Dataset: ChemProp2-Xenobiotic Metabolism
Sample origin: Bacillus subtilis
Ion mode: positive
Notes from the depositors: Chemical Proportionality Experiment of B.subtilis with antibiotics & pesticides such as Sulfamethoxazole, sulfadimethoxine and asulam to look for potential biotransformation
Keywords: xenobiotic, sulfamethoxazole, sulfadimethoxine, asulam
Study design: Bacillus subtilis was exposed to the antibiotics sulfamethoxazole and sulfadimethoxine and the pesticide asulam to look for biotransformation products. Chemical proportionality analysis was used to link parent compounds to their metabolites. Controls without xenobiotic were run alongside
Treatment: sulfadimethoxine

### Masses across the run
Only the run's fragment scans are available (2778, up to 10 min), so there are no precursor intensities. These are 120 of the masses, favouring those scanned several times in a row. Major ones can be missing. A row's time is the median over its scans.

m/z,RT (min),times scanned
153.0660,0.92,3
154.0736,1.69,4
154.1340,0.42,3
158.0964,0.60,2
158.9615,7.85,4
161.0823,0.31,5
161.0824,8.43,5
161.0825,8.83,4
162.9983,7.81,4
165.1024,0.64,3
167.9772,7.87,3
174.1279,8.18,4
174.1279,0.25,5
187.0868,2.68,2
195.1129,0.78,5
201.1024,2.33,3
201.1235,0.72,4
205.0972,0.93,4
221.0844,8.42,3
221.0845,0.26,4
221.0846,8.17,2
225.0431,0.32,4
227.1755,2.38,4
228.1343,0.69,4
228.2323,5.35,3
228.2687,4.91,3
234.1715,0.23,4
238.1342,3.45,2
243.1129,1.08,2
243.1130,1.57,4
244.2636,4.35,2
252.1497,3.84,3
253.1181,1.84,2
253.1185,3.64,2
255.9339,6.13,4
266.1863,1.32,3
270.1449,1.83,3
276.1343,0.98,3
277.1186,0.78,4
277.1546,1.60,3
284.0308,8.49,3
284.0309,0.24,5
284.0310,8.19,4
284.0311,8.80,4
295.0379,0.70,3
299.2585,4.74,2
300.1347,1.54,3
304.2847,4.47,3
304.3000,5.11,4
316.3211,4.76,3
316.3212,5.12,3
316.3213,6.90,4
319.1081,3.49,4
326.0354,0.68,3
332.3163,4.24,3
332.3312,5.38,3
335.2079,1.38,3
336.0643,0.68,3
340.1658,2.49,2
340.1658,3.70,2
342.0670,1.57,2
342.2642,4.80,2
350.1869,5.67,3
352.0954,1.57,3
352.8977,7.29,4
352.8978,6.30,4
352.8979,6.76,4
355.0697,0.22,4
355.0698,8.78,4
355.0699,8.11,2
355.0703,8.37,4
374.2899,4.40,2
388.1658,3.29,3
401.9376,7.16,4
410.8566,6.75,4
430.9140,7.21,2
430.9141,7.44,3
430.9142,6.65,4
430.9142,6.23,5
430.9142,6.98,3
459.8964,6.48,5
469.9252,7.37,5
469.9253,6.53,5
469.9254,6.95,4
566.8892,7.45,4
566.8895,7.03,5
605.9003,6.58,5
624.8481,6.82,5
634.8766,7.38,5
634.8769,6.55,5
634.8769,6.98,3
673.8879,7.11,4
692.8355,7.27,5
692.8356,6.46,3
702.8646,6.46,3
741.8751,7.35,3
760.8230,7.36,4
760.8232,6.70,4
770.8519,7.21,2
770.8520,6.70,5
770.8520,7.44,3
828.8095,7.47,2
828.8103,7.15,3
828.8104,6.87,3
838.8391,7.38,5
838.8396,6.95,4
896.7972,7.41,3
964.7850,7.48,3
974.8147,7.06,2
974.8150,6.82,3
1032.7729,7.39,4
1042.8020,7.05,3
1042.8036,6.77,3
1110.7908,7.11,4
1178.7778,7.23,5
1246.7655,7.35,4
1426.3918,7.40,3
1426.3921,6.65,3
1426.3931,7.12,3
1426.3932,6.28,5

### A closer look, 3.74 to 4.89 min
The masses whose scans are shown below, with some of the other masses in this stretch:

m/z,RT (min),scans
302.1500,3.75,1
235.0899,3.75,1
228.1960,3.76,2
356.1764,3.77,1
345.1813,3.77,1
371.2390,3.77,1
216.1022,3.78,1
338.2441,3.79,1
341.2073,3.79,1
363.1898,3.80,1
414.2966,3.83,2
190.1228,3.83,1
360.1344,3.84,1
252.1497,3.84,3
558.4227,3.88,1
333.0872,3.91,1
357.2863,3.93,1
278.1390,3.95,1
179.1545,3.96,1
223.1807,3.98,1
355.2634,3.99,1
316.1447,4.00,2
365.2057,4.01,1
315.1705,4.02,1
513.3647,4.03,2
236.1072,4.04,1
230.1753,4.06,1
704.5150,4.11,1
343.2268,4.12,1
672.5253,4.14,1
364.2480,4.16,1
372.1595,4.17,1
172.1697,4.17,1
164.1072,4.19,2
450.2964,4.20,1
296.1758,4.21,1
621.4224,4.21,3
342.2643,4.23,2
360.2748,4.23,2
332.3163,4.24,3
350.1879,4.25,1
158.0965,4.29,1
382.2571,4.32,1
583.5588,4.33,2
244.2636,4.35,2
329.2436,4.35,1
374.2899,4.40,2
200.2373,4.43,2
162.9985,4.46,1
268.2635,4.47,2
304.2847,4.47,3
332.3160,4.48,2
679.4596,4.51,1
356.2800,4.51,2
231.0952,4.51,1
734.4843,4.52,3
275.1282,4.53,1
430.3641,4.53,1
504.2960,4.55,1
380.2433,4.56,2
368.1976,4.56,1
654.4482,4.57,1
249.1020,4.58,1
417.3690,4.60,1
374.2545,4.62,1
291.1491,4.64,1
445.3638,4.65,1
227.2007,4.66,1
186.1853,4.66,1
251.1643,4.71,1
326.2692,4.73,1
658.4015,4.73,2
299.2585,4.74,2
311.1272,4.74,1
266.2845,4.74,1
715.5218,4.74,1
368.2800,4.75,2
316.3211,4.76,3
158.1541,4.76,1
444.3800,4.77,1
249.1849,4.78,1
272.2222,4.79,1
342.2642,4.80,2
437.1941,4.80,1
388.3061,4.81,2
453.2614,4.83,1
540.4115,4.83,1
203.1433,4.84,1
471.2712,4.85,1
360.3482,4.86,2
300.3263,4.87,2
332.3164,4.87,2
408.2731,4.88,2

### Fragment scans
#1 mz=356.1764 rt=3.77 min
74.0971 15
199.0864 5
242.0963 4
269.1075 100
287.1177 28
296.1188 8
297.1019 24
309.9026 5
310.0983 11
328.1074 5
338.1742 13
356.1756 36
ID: Assigned product ions: 296.1188 C20H14N3+, 287.1177 C19H15N2O+, 269.1075 C19H13N2+, 242.0963 C18H12N+, 199.0864 C12H11N2O+, 74.0971 C4H12N+. Tentative composition C23H22N3O+.

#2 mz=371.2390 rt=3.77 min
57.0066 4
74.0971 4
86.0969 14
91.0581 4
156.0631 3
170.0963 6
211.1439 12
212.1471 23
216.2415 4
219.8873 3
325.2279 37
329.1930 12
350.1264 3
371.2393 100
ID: Neutral losses: C3H6 to 329.1930. By mass alone: 86.0969 C5H12N+. Commonly read as 86.0969 (leucine or isoleucine immonium), though other structures fit. No confident formula. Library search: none.

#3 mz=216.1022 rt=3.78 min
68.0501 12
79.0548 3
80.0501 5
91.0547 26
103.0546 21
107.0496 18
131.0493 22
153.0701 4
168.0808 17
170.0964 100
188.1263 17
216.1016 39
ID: Assigned product ions: 170.0964 C12H12N+, 131.0493 C9H7O+, 91.0547 C7H7+. Level 2: 3-phenyl-2-pyrrolylpropanoic acid | C13H13NO2 | [M+H]+ | O=C(O)C(Cc1ccccc1)n1cccc1. (Phenylpropanoids and polyketides > Phenylpropanoic acids)

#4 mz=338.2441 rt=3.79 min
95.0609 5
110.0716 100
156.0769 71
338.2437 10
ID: Assigned product ions: 156.0769 C6H10N3O2+, 110.0716 C5H8N3+, 95.0609 C5H7N2+. [M+H]+ of C18H31N3O3; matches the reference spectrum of CCCCCCCCCCCC(=O)NC(Cc1c[nH]cn1)C(=O)O. Alternative with the same formula: His-C12:0.

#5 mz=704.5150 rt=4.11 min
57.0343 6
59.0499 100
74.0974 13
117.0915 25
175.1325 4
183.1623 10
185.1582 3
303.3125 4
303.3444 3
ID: Peaks explained: 175.1325 C9H19O3+, 117.0915 C6H13O2+, 59.0499 C3H7O+, 57.0343 C3H5O+. C34H74NO13+; most likely C34H70O13 as [M+NH4]+. No structure assigned. Likely class: Organooxygen compounds.

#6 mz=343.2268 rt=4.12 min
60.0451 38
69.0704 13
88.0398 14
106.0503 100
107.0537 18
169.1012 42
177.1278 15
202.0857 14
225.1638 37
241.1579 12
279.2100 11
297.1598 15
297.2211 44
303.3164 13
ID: Neutral losses: CH2O2 to 297.2211. By mass alone: 169.1012 C13H13+, 106.0503 C3H8NO3+, 88.0398 C3H6NO2+, 69.0704 C5H9+. No confident formula. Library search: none.

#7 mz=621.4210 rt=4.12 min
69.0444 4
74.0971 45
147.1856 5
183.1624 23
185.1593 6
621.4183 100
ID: By mass alone: 74.0971 C4H12N+, 69.0444 C3H5N2+. No confident formula. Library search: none.

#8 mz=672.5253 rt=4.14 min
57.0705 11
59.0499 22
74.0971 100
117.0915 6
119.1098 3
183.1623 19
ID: By mass alone: 117.0915 C6H13O2+, 74.0971 C4H12N+. No confident formula. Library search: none.

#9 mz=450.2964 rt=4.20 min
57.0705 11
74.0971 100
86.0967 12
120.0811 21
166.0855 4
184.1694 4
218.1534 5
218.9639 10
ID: By mass alone: 120.0811 C8H10N+, 86.0967 C5H12N+. Commonly read as 120.0811 (phenylalanine immonium), though other structures fit. No confident formula. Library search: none.

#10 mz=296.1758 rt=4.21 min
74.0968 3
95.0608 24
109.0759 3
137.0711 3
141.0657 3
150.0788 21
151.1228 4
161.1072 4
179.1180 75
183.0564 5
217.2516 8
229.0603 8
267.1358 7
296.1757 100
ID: Peaks explained: 183.0564 C11H7N2O+, 179.1180 C10H15N2O+, 161.1072 C10H13N2+, 151.1228 C9H15N2+, 137.0711 C7H9N2O+, 95.0608 C5H7N2+. C18H22N3O+; most likely C18H21N3O as [M+H]+. No structure assigned.
Ranked candidates for C18H21N3O [M+H]+:
CCC(C)c1nc(C)c(Cc2c[nH]c3ccccc23)[nH]c1=O (in silico) (0.13)
other (0.87)

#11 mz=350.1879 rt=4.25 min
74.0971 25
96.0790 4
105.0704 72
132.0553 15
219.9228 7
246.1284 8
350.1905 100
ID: By mass alone: 105.0704 C8H9+, 74.0971 C4H12N+. Candidate ion formulas, none certain: C19H29NO3P+ 0.11. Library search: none.

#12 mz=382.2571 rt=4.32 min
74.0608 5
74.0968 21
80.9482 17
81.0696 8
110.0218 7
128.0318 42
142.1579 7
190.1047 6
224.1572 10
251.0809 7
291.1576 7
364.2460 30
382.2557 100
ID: Neutral losses: H2O to 364.2460. Fragments: 364.2460 C19H35NNaO4+, 128.0318 C3H7NNaO3+. Tentative composition C19H37NNaO5+.
Ranked candidates for C19H37NO5 [M+Na]+:
3-hydroxyhexadecanoyl serine, CCCCCCCCCCCCCC(O)CC(=O)NC(CO)C(=O)O (in silico) (0.15)
other (0.85)

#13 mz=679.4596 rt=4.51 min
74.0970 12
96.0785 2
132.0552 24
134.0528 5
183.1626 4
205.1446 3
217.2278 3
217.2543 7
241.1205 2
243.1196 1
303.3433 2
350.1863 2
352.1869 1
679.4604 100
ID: Composition C33H68NaO12+; not identified further. Another ion of the same compound would help confirm this.

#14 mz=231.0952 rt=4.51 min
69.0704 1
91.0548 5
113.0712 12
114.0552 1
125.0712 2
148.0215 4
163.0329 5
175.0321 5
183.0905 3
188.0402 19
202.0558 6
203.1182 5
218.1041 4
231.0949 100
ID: Neutral losses: C4H8 to 175.0321, C5H8 to 163.0329. By mass alone: 91.0548 C7H7+. Commonly read as 91.0548 (benzyl or tropylium), though other structures fit. No confident formula. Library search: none.

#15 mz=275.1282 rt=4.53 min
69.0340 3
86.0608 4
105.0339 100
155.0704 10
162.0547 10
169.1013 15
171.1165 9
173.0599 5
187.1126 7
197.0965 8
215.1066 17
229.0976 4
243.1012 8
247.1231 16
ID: Neutral losses: C2H4O2 to 215.1066. Fragments: 243.1012 C15H15O3+, 215.1066 C14H15O2+, 171.1165 C13H15+, 169.1013 C13H13+, 155.0704 C8H11O3+, 105.0339 C7H5O+. C16H19O4+; most likely C16H18O4 as [M+H]+. No structure assigned.
Ranked candidates for C16H18O4 [M+H]+:
COC(=O)C1(CCC(=O)c2ccccc2)CCCC1=O (0.07)
COC(=O)C1(CC(=O)c2ccccc2)CCCCC1=O (in silico) (0.04)
COC(=O)C1CCCCC1C(=O)C(=O)c1ccccc1 (0.03)
other (0.86)

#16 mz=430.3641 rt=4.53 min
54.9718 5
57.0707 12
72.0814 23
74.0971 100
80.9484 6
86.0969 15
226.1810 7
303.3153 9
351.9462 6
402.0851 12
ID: By mass alone: 86.0969 C5H12N+, 72.0814 C4H10N+. Commonly read as 86.0969 (leucine or isoleucine immonium), though other structures fit. No confident formula. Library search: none.

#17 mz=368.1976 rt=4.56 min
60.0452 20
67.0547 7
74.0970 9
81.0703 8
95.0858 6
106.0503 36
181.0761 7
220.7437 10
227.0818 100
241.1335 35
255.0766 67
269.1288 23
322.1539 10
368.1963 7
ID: Candidate ion formulas, none certain: C21H26N3O3+ 0.64. Top candidate: [M+H]+ of C21H25N3O3. If C21H26N3O3+: fragments: 255.0766 C14H11N2O3+, 241.1335 C15H17N2O+, 227.0818 C13H11N2O2+, 106.0503 C3H8NO3+. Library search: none.

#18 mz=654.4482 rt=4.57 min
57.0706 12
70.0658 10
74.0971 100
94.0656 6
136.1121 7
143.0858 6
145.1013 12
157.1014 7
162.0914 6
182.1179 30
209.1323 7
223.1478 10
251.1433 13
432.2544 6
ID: By mass alone: 162.0914 C10H12NO+, 157.1014 C12H13+, 145.1013 C11H13+, 143.0858 C11H11+, 136.1121 C9H14N+. No confident formula. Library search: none.

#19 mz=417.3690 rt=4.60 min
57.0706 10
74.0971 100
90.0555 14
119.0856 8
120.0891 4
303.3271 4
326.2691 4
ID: By mass alone: 119.0856 C9H11+, 90.0555 C3H8NO2+. No confident formula. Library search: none.

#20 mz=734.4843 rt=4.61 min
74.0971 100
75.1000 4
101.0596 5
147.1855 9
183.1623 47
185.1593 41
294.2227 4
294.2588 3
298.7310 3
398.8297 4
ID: By mass alone: 101.0596 C5H9O2+, 74.0971 C4H12N+. No confident formula. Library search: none.

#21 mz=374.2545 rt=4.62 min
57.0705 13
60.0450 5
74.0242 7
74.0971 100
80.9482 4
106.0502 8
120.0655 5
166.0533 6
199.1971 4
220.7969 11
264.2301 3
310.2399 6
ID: Assigned ions: 74.0971 C4H12N+, 57.0705 C4H9+. Tentative composition C19H36NO6+.

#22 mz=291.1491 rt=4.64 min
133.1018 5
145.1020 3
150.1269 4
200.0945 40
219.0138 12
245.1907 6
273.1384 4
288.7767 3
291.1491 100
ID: Candidate ion formulas, none certain: C19H19N2O+ 0.93. Top candidate: [M+H]+ of C19H18N2O. If C19H19N2O+: assigned ions: 273.1384 C19H17N2+, 145.1020 C11H13+, 133.1018 C10H13+. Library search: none.

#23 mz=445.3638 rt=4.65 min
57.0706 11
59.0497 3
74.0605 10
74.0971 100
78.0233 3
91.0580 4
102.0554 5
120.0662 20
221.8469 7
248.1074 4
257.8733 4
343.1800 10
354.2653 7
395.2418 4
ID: By mass alone: 120.0662 C4H10NO3+, 102.0554 C4H8NO2+, 74.0605 C3H8NO+. No confident formula. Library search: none.

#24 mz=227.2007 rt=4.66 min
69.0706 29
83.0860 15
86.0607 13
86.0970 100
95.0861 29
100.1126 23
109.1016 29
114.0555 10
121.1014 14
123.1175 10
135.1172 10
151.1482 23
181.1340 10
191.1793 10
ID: Neutral losses: 2 H2O to 191.1793. By mass alone: 151.1482 C11H19+, 123.1175 C9H15+, 109.1016 C8H13+, 95.0861 C7H11+, 83.0860 C6H11+. No confident formula. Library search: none.

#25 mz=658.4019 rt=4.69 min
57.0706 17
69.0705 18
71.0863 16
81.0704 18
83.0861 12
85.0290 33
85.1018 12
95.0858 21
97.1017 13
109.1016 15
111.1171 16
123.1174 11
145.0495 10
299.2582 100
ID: Fragments: 299.2582 C18H35O3+, 95.0858 C7H11+, 85.0290 C4H5O2+. Tentative composition C30H60NO14+.

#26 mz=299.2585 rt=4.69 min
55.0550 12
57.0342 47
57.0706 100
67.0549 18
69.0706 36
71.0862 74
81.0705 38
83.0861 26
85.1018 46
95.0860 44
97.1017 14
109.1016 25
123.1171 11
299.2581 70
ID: Fragment formulas: 71.0862 C5H11+, 57.0706 C4H9+, 57.0342 C3H5O+. Tentatively the lipid MG 15:0 (C18H36O4, [M+H-H2O]+).

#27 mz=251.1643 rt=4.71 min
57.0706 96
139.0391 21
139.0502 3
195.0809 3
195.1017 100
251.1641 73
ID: Neutral losses: C4H8 to 195.1017. Fragments: 195.1017 C11H15O3+, 139.0391 C7H7O3+, 57.0706 C4H9+. [M+H]+ of C15H22O3, probably 3,5-Di-Tert-Butyl-4-Hydroxybenzoic Acid, CC(C)(C)c1cc(C(=O)O)cc(C(C)(C)C)c1O. Likely class: Benzene and substituted derivatives.
Ranked candidates for C15H22O3 [M+H]+:
3,5-Di-Tert-Butyl-4-Hydroxybenzoic Acid, CC(C)(C)c1cc(C(=O)O)cc(C(C)(C)C)c1O (0.70)
other (0.30)

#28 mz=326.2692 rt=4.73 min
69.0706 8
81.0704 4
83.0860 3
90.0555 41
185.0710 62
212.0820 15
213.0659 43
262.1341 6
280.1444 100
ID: Fragment formulas: 90.0555 C3H8NO2+, 69.0706 C5H9+. Tentative composition C19H36NO3+. Some main peaks are unassigned, so the spectrum may be mixed.

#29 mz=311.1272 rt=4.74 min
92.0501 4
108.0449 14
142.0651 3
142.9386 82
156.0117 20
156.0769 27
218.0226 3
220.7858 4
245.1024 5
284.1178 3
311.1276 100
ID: By mass alone: 156.0769 C6H10N3O2+, 108.0449 C6H6NO+. No confident formula. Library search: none.

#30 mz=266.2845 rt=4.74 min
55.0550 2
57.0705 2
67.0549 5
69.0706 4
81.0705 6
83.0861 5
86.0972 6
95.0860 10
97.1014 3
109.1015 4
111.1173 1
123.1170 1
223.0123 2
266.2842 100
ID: Assigned ions: 95.0860 C7H11+, 86.0972 C5H12N+, 81.0705 C6H9+. C18H36N+; most likely C18H35N as [M+H]+. No structure assigned.
Ranked candidates for C18H35N [M+H]+:
octadeca-9,12-dien-1-amine, CCCCCC=CCC=CCCCCCCCCN (0.17)
C=CCCCCCCCCC1CCC(CCCC)N1 (in silico) (0.09)
other (0.74)

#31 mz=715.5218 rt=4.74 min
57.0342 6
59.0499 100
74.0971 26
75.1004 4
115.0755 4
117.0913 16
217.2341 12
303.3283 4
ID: Peaks explained: 117.0913 C6H13O2+, 59.0499 C3H7O+, 57.0342 C3H5O+. [M+H]+ of C36H74O13, probably PPG (12), CC(O)COC(C)COC(C)COC(C)COC(C)COC(C)COC(C)COC(C)COC(C)COC(C)COC(C)COC(C)CO. Likely class: Organooxygen compounds.
Ranked candidates for C36H74O13 [M+H]+:
PPG (12), CC(O)COC(C)COC(C)COC(C)COC(C)COC(C)COC(C)COC(C)COC(C)COC(C)COC(C)COC(C)CO (0.85)
other (0.15)

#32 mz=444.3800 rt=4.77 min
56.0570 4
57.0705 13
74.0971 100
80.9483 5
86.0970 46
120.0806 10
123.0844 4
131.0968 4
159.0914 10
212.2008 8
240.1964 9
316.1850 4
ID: By mass alone: 120.0806 C8H10N+, 86.0970 C5H12N+. Commonly read as 86.0970 (leucine or isoleucine immonium), though other structures fit. No confident formula. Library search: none.

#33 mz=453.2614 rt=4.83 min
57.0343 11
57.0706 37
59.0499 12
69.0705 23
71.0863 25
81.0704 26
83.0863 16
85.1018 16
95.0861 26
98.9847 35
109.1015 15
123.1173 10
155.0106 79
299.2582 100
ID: Fragment formulas: 299.2582 C18H35O3+, 155.0106 C3H8O5P+, 98.9847 H4O4P+, 57.0706 C4H9+. Tentative composition C21H42O8P+. Likely class: Glycerophospholipids.

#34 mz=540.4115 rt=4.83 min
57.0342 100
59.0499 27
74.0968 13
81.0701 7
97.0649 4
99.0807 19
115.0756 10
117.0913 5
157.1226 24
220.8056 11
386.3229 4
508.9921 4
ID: Assigned product ions: 157.1226 C9H17O2+, 99.0807 C6H11O+, 59.0499 C3H7O+, 57.0342 C3H5O+. C27H58NO9+; most likely C27H54O9 as [M+NH4]+. No structure assigned.
Ranked candidates for C27H54O9 [M+NH4]+:
C=CCOCC(C)OCC(C)OCC(C)OCC(C)OCC(C)OCC(C)OCC(C)OCC(C)O (in silico) (0.19)
C=CCOC(C)COC(C)COC(C)COC(C)COC(C)COC(C)COC(C)COC(C)CO (in silico) (0.03)
other (0.78)

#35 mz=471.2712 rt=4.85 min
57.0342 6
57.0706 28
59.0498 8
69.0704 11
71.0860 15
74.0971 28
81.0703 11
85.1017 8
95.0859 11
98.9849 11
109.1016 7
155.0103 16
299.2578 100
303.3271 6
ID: Fragment formulas: 299.2578 C18H35O3+, 57.0706 C4H9+. Lipid LPG 15:0 (C21H43O9P, [M+H]+); chains and positions are not fixed.

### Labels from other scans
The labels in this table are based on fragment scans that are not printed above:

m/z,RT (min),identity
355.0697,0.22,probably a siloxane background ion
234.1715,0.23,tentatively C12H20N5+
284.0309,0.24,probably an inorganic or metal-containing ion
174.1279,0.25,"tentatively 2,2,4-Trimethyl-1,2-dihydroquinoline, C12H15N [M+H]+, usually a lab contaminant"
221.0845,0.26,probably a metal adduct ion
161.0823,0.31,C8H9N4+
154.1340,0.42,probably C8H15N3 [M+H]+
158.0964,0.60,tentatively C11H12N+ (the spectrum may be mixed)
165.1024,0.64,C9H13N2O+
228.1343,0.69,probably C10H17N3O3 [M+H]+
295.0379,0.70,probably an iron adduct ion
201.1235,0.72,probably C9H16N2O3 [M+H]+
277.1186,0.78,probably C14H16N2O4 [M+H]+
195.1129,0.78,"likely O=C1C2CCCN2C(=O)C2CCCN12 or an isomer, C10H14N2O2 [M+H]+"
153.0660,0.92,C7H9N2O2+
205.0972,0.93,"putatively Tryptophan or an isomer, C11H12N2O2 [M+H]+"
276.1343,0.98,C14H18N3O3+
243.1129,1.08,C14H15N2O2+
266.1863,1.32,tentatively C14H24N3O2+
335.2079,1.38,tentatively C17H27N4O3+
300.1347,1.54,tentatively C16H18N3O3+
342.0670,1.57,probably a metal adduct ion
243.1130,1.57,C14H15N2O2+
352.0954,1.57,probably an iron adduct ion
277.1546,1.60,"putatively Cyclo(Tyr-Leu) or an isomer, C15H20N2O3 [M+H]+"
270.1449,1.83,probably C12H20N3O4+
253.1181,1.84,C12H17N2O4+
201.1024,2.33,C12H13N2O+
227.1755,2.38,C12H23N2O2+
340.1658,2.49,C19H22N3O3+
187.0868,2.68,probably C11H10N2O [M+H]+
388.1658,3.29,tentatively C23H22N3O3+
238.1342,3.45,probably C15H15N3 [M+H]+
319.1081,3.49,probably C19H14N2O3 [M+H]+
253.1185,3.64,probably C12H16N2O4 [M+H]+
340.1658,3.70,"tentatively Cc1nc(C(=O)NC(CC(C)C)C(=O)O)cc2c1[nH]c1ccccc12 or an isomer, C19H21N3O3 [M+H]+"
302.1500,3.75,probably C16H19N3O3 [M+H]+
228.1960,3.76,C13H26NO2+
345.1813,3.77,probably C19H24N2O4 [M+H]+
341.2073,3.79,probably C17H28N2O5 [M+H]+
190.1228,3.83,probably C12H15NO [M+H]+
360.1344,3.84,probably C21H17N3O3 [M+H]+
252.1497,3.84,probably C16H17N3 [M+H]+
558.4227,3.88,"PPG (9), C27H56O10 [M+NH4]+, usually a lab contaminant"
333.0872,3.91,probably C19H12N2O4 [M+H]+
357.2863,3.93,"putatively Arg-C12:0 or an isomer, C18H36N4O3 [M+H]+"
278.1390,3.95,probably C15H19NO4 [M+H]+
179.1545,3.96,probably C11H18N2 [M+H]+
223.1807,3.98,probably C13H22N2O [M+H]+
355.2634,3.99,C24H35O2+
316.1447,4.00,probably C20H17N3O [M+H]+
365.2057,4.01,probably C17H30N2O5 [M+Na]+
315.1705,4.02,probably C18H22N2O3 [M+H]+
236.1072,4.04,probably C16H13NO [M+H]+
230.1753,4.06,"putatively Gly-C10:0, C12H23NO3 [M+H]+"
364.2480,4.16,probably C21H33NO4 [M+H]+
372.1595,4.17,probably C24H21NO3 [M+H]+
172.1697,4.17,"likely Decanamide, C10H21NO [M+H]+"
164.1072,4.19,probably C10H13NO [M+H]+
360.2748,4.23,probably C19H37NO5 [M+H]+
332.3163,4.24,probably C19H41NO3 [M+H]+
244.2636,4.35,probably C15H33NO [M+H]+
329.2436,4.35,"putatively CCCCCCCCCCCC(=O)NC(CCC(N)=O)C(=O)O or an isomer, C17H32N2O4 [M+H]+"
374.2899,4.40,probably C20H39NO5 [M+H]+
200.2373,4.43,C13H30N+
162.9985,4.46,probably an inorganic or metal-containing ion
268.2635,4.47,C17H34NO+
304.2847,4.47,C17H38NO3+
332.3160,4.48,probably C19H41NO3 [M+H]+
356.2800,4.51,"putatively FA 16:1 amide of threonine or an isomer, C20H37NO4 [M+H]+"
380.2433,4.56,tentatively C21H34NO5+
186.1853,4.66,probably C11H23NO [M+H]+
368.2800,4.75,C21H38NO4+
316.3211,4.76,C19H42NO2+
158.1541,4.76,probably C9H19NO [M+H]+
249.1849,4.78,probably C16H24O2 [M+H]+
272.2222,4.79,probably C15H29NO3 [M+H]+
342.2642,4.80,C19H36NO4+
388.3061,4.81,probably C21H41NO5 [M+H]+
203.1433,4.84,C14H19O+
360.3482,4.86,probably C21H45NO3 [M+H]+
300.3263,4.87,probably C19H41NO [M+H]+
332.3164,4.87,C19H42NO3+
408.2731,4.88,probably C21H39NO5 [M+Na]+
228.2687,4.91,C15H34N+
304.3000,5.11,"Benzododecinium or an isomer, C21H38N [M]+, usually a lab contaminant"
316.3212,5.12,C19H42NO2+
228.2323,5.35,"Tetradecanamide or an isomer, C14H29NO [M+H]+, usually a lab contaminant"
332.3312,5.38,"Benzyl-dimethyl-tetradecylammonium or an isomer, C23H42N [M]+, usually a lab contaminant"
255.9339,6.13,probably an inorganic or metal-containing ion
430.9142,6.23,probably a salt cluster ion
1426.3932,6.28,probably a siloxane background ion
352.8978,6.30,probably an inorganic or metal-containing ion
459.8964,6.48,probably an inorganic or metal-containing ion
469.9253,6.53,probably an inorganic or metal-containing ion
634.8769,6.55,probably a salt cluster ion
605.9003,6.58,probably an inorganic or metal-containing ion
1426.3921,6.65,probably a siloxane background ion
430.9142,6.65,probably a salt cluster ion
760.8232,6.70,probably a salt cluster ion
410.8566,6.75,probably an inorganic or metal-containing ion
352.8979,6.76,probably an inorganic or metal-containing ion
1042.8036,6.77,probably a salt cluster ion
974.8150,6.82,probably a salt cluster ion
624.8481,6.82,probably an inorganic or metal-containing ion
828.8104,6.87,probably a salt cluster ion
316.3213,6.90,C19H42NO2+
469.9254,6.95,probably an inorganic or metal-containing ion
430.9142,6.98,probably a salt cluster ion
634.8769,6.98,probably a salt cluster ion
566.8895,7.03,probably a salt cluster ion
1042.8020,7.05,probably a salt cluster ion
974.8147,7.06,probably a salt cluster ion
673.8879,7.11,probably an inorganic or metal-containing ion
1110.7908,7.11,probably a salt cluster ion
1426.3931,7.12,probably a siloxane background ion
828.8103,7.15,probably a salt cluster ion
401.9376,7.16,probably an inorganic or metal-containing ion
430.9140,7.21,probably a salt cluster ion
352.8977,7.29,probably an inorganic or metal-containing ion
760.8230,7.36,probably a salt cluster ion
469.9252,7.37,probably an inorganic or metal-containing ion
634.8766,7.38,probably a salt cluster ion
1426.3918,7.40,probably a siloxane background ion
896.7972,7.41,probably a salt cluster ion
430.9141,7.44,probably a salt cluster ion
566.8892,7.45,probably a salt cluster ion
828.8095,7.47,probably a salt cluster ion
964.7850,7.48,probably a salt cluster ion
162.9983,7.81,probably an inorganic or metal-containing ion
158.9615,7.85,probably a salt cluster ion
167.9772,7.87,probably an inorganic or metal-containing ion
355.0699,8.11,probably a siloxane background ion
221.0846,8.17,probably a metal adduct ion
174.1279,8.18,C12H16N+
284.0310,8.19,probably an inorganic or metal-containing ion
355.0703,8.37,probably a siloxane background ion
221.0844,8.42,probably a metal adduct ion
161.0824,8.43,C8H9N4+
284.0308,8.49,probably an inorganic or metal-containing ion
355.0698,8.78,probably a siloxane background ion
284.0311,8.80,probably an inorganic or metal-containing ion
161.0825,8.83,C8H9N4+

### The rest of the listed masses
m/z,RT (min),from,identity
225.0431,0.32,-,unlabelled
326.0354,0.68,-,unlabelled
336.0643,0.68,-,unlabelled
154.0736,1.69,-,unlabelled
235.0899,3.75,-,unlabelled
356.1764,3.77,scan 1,tentatively C23H22N3O+
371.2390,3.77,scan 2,unlabelled
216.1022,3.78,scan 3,"putatively 3-phenyl-2-pyrrolylpropanoic acid, C13H13NO2 [M+H]+"
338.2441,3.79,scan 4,"putatively CCCCCCCCCCCC(=O)NC(Cc1c[nH]cn1)C(=O)O or an isomer, C18H31N3O3 [M+H]+"
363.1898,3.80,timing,probably [M+Na]+ of the molecule that gives 341.2073 (C17H28N2O5)
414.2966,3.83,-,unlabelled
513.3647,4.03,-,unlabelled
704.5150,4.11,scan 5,probably C34H70O13 [M+NH4]+
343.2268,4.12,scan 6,unlabelled
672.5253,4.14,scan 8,unlabelled
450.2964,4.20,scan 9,unlabelled
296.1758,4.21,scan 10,probably C18H21N3O [M+H]+
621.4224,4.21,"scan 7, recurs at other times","unlabelled (perhaps background, or a peak's tail)"
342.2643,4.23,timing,probably [M+H-H2O]+ of the molecule that gives 360.2748 (C19H37NO5)
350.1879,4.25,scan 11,unlabelled
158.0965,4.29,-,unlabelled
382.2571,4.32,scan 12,tentatively C19H37NNaO5+
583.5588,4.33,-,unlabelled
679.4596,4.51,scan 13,probably C33H68NaO12+
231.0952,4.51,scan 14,unlabelled
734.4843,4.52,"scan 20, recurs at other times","unlabelled (perhaps background, or a peak's tail)"
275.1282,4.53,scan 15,probably C16H18O4 [M+H]+
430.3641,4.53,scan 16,unlabelled
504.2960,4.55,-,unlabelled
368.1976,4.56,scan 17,unlabelled
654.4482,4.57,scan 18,unlabelled
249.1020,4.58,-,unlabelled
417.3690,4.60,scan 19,unlabelled
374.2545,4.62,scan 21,tentatively C19H36NO6+
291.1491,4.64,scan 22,unlabelled
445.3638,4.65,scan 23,unlabelled
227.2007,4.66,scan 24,unlabelled
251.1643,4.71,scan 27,"likely 3,5-Di-Tert-Butyl-4-Hydroxybenzoic Acid, C15H22O3 [M+H]+, usually a lab contaminant"
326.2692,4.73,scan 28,tentatively C19H36NO3+ (the spectrum may be mixed)
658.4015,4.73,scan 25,tentatively C30H60NO14+
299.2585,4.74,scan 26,"tentatively MG 15:0, C18H36O4 [M+H-H2O]+"
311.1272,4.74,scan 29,unlabelled
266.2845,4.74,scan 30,probably C18H35N [M+H]+
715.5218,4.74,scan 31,"likely PPG (12), C36H74O13 [M+H]+, usually a lab contaminant"
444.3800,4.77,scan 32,unlabelled
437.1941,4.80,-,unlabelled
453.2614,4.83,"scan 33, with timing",probably [M+H-H2O]+ of the molecule that gives 471.2712 (LPG 15:0)
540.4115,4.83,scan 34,probably C27H54O9 [M+NH4]+
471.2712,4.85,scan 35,"LPG 15:0, C21H43O9P [M+H]+"
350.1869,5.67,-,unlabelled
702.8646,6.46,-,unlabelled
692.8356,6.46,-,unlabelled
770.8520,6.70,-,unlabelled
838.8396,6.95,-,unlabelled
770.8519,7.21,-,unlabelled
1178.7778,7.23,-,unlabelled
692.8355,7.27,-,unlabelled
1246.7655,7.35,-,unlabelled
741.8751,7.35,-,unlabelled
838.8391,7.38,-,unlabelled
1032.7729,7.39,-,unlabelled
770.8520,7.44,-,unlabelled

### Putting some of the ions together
- At 3.79 min, 2 masses probably come from one molecule, C17H28N2O5: 341.2073 [M+H]+ and 363.1898 [M+Na]+.
- At 4.23 min, 2 masses probably come from one molecule, C19H37NO5: 360.2748 [M+H]+ and 342.2643 [M+H-H2O]+.
- At 4.85 min, 2 masses probably come from one molecule, LPG 15:0 (C21H43O9P): 471.2712 [M+H]+ and 453.2614 [M+H-H2O]+.